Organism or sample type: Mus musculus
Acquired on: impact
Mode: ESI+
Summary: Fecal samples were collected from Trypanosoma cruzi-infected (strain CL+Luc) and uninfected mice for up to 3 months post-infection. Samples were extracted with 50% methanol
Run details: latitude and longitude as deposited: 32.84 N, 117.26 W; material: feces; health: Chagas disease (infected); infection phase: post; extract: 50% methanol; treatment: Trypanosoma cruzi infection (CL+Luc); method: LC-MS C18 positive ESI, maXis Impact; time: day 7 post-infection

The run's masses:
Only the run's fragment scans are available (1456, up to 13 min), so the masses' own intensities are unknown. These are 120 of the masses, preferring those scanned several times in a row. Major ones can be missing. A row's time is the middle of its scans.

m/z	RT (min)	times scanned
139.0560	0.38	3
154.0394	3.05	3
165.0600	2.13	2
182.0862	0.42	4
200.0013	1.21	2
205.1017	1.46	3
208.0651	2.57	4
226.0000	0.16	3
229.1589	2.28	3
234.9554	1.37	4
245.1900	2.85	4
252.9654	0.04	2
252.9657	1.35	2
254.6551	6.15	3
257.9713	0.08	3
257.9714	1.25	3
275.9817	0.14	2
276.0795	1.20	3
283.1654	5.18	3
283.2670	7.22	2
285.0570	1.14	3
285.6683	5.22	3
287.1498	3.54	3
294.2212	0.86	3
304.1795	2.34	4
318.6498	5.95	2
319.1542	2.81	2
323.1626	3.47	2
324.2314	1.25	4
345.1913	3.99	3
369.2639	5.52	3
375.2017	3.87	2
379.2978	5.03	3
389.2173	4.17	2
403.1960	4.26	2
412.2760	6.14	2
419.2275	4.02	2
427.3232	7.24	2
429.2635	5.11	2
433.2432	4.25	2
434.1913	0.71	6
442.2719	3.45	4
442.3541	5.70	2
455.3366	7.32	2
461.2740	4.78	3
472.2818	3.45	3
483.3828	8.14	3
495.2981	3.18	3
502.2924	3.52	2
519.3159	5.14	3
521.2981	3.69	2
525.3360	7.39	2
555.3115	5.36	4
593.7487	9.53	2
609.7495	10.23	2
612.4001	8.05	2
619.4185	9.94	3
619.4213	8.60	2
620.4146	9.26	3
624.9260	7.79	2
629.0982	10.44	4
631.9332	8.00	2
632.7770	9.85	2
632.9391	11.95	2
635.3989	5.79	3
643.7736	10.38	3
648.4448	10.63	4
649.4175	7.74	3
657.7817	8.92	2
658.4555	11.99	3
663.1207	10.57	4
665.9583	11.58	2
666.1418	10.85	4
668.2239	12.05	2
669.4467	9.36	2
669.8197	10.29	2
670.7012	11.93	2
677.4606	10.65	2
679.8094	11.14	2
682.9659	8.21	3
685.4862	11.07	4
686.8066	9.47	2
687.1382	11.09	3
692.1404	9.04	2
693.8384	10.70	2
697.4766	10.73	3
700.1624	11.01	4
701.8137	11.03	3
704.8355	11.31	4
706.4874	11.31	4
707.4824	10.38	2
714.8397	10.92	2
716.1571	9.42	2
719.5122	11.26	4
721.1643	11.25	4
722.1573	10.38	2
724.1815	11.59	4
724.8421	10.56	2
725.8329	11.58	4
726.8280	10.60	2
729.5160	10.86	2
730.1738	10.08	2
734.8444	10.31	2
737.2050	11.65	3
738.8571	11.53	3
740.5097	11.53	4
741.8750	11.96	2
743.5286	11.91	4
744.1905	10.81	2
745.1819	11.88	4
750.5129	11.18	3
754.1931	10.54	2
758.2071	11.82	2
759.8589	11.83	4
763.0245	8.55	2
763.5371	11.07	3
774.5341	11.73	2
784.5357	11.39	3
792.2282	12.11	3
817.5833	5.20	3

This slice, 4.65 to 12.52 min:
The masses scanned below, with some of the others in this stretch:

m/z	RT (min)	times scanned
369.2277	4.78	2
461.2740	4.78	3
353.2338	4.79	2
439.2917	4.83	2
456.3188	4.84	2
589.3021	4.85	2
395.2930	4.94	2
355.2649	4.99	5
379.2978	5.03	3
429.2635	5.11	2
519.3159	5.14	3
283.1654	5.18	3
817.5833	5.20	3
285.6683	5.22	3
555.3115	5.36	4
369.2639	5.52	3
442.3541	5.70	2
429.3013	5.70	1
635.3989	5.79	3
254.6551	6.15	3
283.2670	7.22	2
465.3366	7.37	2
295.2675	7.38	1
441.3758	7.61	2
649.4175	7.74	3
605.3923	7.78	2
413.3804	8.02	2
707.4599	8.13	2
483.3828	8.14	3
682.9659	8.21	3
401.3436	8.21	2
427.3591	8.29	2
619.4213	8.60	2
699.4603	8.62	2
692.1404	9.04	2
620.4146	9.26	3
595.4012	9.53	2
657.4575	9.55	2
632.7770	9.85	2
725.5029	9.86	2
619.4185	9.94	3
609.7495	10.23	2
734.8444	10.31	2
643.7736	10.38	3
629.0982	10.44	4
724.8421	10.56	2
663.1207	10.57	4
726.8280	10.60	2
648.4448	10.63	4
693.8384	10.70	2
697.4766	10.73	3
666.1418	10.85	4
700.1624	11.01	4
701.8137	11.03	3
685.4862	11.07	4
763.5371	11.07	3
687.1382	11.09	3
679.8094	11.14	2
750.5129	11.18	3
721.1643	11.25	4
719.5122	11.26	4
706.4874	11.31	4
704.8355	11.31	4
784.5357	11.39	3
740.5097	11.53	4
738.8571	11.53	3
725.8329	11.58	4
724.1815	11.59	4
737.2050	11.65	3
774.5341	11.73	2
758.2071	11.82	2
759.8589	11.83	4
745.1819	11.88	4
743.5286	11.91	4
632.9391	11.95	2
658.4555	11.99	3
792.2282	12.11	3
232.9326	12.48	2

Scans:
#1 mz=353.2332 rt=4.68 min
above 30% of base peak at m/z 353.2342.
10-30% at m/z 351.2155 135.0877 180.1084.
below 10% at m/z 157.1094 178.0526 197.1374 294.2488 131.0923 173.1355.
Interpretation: Composition C20H33O5+; not identified further. A better scan would help confirm this.

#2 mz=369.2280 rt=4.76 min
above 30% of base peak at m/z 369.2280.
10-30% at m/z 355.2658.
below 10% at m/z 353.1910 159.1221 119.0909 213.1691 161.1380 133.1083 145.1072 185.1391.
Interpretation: Ion formula probably C18H34NaO6+. This ion alone may not settle the call.

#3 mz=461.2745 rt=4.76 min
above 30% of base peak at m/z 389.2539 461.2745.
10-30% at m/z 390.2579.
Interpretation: C21H42NaO9+; most likely C21H42O9 as [M+Na]+. No structure assigned.
Chance of each structure for C21H42O9 [M+Na]+: CC(O)COC(C)COC(C)COC(C)COC(C)COC(C)COCCC(=O)O: 0.24; CC(O)COC(C)COC(C)COC(C)COC(C)COC(C)COC(C)C(=O)O (in silico): 0.11; not listed: 0.65

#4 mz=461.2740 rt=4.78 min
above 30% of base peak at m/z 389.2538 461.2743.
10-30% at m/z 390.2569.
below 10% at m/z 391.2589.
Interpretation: C21H42NaO9+; most likely C21H42O9 as [M+Na]+. No structure assigned.
Chance of each structure for C21H42O9 [M+Na]+: CC(O)COC(C)COC(C)COC(C)COC(C)COC(C)COCCC(=O)O: 0.24; CC(O)COC(C)COC(C)COC(C)COC(C)COC(C)COC(C)C(=O)O (in silico): 0.11; not listed: 0.65

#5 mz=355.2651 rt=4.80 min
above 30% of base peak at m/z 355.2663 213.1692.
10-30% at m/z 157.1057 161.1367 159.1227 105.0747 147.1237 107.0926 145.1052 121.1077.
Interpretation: Composition C24H35O2+; not identified further. A better scan would help confirm this. Much of the strong signal is not assigned to this ion.

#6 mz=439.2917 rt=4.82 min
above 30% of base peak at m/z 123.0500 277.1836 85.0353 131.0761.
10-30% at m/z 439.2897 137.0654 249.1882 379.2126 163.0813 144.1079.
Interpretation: Elutes with scan 3, and together they fit one molecule, C21H42O9, as [M+Na]+ there and [M+H]+ here. The ion is then C21H43O9+.

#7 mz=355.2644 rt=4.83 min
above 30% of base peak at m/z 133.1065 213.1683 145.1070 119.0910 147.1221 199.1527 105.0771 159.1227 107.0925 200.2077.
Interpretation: Ion formula probably C24H35O2+.

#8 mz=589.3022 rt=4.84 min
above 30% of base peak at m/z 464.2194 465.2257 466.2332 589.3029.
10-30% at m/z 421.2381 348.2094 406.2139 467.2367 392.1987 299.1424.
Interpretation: C33H41N4O6+; most likely C33H40N4O6 as [M+H]+. No structure assigned.
Chance of each structure for C33H40N4O6 [M+H]+: CC=C1C(=CC2=NC(=Cc3[nH]c(CC4NC(=O)C(CC)=C4C)c(C)c3CCC(=O)O)C(CCC(=O)O)=C2C)NC(=O)C1C (in silico): 0.13; not listed: 0.87
Assigned peaks: m/z 589.3029 C33H41N4O6+ precursor; m/z 466.2332 C26H32N3O5+ (C7H9NO lost); m/z 465.2257 C28H33O6+ (C5H8N4 lost); m/z 464.2194 C26H30N3O5+ (C7H11NO lost); m/z 406.2139 C24H28N3O3+ (C9H13NO3 lost); m/z 392.1987 C23H26N3O3+ (C10H15NO3 lost); m/z 348.2094 C22H26N3O+

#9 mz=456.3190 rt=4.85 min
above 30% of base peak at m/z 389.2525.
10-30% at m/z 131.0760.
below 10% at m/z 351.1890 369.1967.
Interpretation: Elutes with scan 3, and together they fit one molecule, C21H42O9, as [M+Na]+ there and [M+NH4]+ here. The ion is then C21H46NO9+.

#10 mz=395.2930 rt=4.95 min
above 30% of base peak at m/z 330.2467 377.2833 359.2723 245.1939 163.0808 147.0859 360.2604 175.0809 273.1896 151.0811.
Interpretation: Composition C22H39N2O4+; not identified further. A better scan would help confirm this. Much of the strong signal is not assigned to this ion.

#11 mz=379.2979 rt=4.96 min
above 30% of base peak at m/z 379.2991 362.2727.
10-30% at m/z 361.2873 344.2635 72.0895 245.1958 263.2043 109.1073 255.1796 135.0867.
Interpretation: Ion formula probably C22H39N2O3+.

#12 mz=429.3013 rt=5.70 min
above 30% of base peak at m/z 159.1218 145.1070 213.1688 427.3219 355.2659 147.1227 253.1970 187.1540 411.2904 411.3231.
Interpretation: Composition C27H41O4+; not identified further. Much of the strong signal is not assigned to this ion.

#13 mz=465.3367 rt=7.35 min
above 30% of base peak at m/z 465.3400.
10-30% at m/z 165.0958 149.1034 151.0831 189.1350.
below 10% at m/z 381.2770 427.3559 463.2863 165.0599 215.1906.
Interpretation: Ion formula probably C29H46NaO3+. This ion alone may not settle the call.

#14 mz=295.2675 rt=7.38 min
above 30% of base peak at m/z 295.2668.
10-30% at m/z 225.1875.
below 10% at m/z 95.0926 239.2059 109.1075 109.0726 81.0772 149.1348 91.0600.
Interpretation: Ion formula probably C19H35O2+. A better scan would help confirm this.

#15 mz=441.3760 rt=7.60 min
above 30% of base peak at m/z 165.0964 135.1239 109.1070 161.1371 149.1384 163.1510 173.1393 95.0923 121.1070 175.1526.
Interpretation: Ion formula probably C30H49O2+. Much of the strong signal is not assigned to this ion.

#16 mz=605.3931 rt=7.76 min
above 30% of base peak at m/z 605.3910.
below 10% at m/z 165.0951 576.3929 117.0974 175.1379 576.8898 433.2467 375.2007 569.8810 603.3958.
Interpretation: Unassigned.

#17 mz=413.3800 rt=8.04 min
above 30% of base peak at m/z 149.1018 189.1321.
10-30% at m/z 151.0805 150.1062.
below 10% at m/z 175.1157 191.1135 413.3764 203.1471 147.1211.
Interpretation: Ion formula probably C29H49O+. A better scan would help confirm this. Much of the strong signal is not assigned to this ion.

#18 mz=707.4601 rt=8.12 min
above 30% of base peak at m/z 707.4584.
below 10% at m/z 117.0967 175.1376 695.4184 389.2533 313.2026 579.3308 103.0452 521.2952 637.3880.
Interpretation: Ion formula probably C34H68NaO13+. A better scan would help confirm this.

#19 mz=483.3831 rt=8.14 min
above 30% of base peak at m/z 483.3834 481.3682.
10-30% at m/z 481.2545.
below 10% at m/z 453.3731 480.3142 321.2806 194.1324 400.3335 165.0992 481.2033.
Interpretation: Ion formula probably C30H52NaO3+. A better scan would help confirm this.

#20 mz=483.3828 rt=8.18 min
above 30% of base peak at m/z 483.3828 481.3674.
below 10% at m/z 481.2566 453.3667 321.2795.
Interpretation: Ion formula probably C30H52NaO3+. A better scan would help confirm this.

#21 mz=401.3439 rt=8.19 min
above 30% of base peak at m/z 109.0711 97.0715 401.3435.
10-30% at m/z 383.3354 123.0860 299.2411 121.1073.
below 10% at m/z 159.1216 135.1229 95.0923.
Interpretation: C27H45O2+; most likely C27H44O2 as [M+H]+. No structure assigned. Much of the strong signal is not assigned to this ion.

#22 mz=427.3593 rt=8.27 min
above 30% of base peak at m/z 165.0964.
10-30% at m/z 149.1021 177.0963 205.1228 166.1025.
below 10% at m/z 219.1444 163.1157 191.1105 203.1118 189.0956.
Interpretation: Ion formula probably C29H47O2+. A better scan would help confirm this. Much of the strong signal is not assigned to this ion.

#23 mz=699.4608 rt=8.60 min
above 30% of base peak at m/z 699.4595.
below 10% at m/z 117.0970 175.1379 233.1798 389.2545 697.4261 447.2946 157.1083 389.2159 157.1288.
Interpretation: No annotation.

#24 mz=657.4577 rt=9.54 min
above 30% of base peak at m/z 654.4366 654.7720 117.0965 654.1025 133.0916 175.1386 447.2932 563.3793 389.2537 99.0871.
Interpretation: Ion formula probably C34H66NaO10+. This spectrum alone may not be enough to confirm it. Much of the strong signal is not assigned to this ion.

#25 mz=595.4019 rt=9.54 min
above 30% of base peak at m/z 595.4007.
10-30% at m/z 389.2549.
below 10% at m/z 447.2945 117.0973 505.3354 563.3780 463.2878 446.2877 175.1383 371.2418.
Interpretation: Neutral losses: CH4O to 563.3780.

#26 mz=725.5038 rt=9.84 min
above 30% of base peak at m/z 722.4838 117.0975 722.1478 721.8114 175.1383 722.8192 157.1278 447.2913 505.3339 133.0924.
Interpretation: Unknown.

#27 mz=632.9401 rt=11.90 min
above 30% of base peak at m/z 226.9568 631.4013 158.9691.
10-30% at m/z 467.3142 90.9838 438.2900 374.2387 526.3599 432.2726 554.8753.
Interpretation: Reads as inorganic or metal-containing ion. A better scan would help confirm this.

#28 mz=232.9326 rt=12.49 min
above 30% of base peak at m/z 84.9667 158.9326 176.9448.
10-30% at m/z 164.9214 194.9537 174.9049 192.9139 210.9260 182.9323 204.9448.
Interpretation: Reads as inorganic or metal-containing ion.

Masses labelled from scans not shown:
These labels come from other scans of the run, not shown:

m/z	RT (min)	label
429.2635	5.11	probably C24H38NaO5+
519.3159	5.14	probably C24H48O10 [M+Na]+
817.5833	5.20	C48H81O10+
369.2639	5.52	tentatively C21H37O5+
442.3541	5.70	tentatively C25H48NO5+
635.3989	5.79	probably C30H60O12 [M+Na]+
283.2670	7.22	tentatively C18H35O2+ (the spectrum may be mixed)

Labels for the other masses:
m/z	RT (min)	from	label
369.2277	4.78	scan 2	tentatively C18H34NaO6+
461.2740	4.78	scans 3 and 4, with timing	probably [M+Na]+ of the molecule that gives 456.3188 (C21H42O9)
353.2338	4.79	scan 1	probably C20H33O5+
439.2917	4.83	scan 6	tentatively C21H43O9+ (the spectrum may be mixed)
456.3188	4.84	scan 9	probably C21H42O9 [M+NH4]+
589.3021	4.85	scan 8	probably C33H40N4O6 [M+H]+
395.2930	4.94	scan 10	probably C22H39N2O4+ (the spectrum may be mixed)
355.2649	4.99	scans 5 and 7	probably C24H35O2+ (the spectrum may be mixed)
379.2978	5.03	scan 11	tentatively C22H39N2O3+
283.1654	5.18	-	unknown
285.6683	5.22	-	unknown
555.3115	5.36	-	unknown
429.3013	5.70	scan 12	probably C27H41O4+ (the spectrum may be mixed)
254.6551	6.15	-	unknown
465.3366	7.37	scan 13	tentatively C29H46NaO3+
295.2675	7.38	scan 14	tentatively C19H35O2+
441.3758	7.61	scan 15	tentatively C30H49O2+ (the spectrum may be mixed)
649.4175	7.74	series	probably a PEG-type polymer or detergent, one of a series with steps of C2H4O
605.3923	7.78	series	probably a PEG-type polymer or detergent, one of a series with steps of C2H4O
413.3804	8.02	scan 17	tentatively C29H49O+ (the spectrum may be mixed)
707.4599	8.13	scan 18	tentatively C34H68NaO13+, in a PEG-type series, so probably a contaminant
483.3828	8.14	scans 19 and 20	tentatively C30H52NaO3+
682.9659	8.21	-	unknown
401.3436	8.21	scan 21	probably C27H44O2 [M+H]+ (the spectrum may be mixed)
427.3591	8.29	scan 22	tentatively C29H47O2+ (the spectrum may be mixed)
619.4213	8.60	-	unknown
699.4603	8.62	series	probably a PEG-type polymer or detergent, one of a series with steps of C2H4O
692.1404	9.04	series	probably a PEG-type polymer or detergent, one of a series with steps of C2H4O
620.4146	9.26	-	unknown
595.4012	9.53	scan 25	unknown
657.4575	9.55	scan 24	tentatively C34H66NaO10+ (the spectrum may be mixed), in a PEG-type series, so probably a contaminant
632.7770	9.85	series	probably a PEG-type polymer or detergent, one of a series with steps of C2H4O
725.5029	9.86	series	probably a PEG-type polymer or detergent, one of a series with steps of C2H4O
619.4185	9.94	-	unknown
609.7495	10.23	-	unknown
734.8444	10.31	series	probably a PEG-type polymer or detergent, one of a series with steps of C2H4O
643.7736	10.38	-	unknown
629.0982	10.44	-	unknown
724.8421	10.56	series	probably a PEG-type polymer or detergent, one of a series with steps of C2H4O
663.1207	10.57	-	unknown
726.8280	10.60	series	probably a PEG-type polymer or detergent, one of a series with steps of C2H4O
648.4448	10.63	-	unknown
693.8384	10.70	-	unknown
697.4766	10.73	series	probably a PEG-type polymer or detergent, one of a series with steps of C2H4O
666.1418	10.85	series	probably a PEG-type polymer or detergent, one of a series with steps of C2H4O
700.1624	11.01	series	probably a PEG-type polymer or detergent, one of a series with steps of C2H4O
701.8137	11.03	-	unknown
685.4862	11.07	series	probably a PEG-type polymer or detergent, one of a series with steps of C2H4O
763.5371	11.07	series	probably a PEG-type polymer or detergent, one of a series with steps of C2H4O
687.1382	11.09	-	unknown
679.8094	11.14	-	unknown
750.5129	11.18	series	probably a PEG-type polymer or detergent, one of a series with steps of C2H4O
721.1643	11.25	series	probably a PEG-type polymer or detergent, one of a series with steps of C2H4O
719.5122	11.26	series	probably a PEG-type polymer or detergent, one of a series with steps of C2H4O
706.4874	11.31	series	probably a PEG-type polymer or detergent, one of a series with steps of C2H4O
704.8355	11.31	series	probably a PEG-type polymer or detergent, one of a series with steps of C2H4O
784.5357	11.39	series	probably a PEG-type polymer or detergent, one of a series with steps of C2H4O
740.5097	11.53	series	probably a PEG-type polymer or detergent, one of a series with steps of C2H4O
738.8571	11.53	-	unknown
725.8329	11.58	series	probably a PEG-type polymer or detergent, one of a series with steps of C2H4O
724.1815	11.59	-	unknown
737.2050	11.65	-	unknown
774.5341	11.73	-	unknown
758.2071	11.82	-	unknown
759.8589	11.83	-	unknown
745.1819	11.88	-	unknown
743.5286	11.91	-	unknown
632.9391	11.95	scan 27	probably an inorganic or metal-containing ion
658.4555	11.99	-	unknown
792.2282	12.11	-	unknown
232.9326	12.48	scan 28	probably an inorganic or metal-containing ion

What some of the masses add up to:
- At 4.84 min, 2 masses probably come from one molecule, C21H42O9: 456.3188 [M+NH4]+ and 461.2740 [M+Na]+.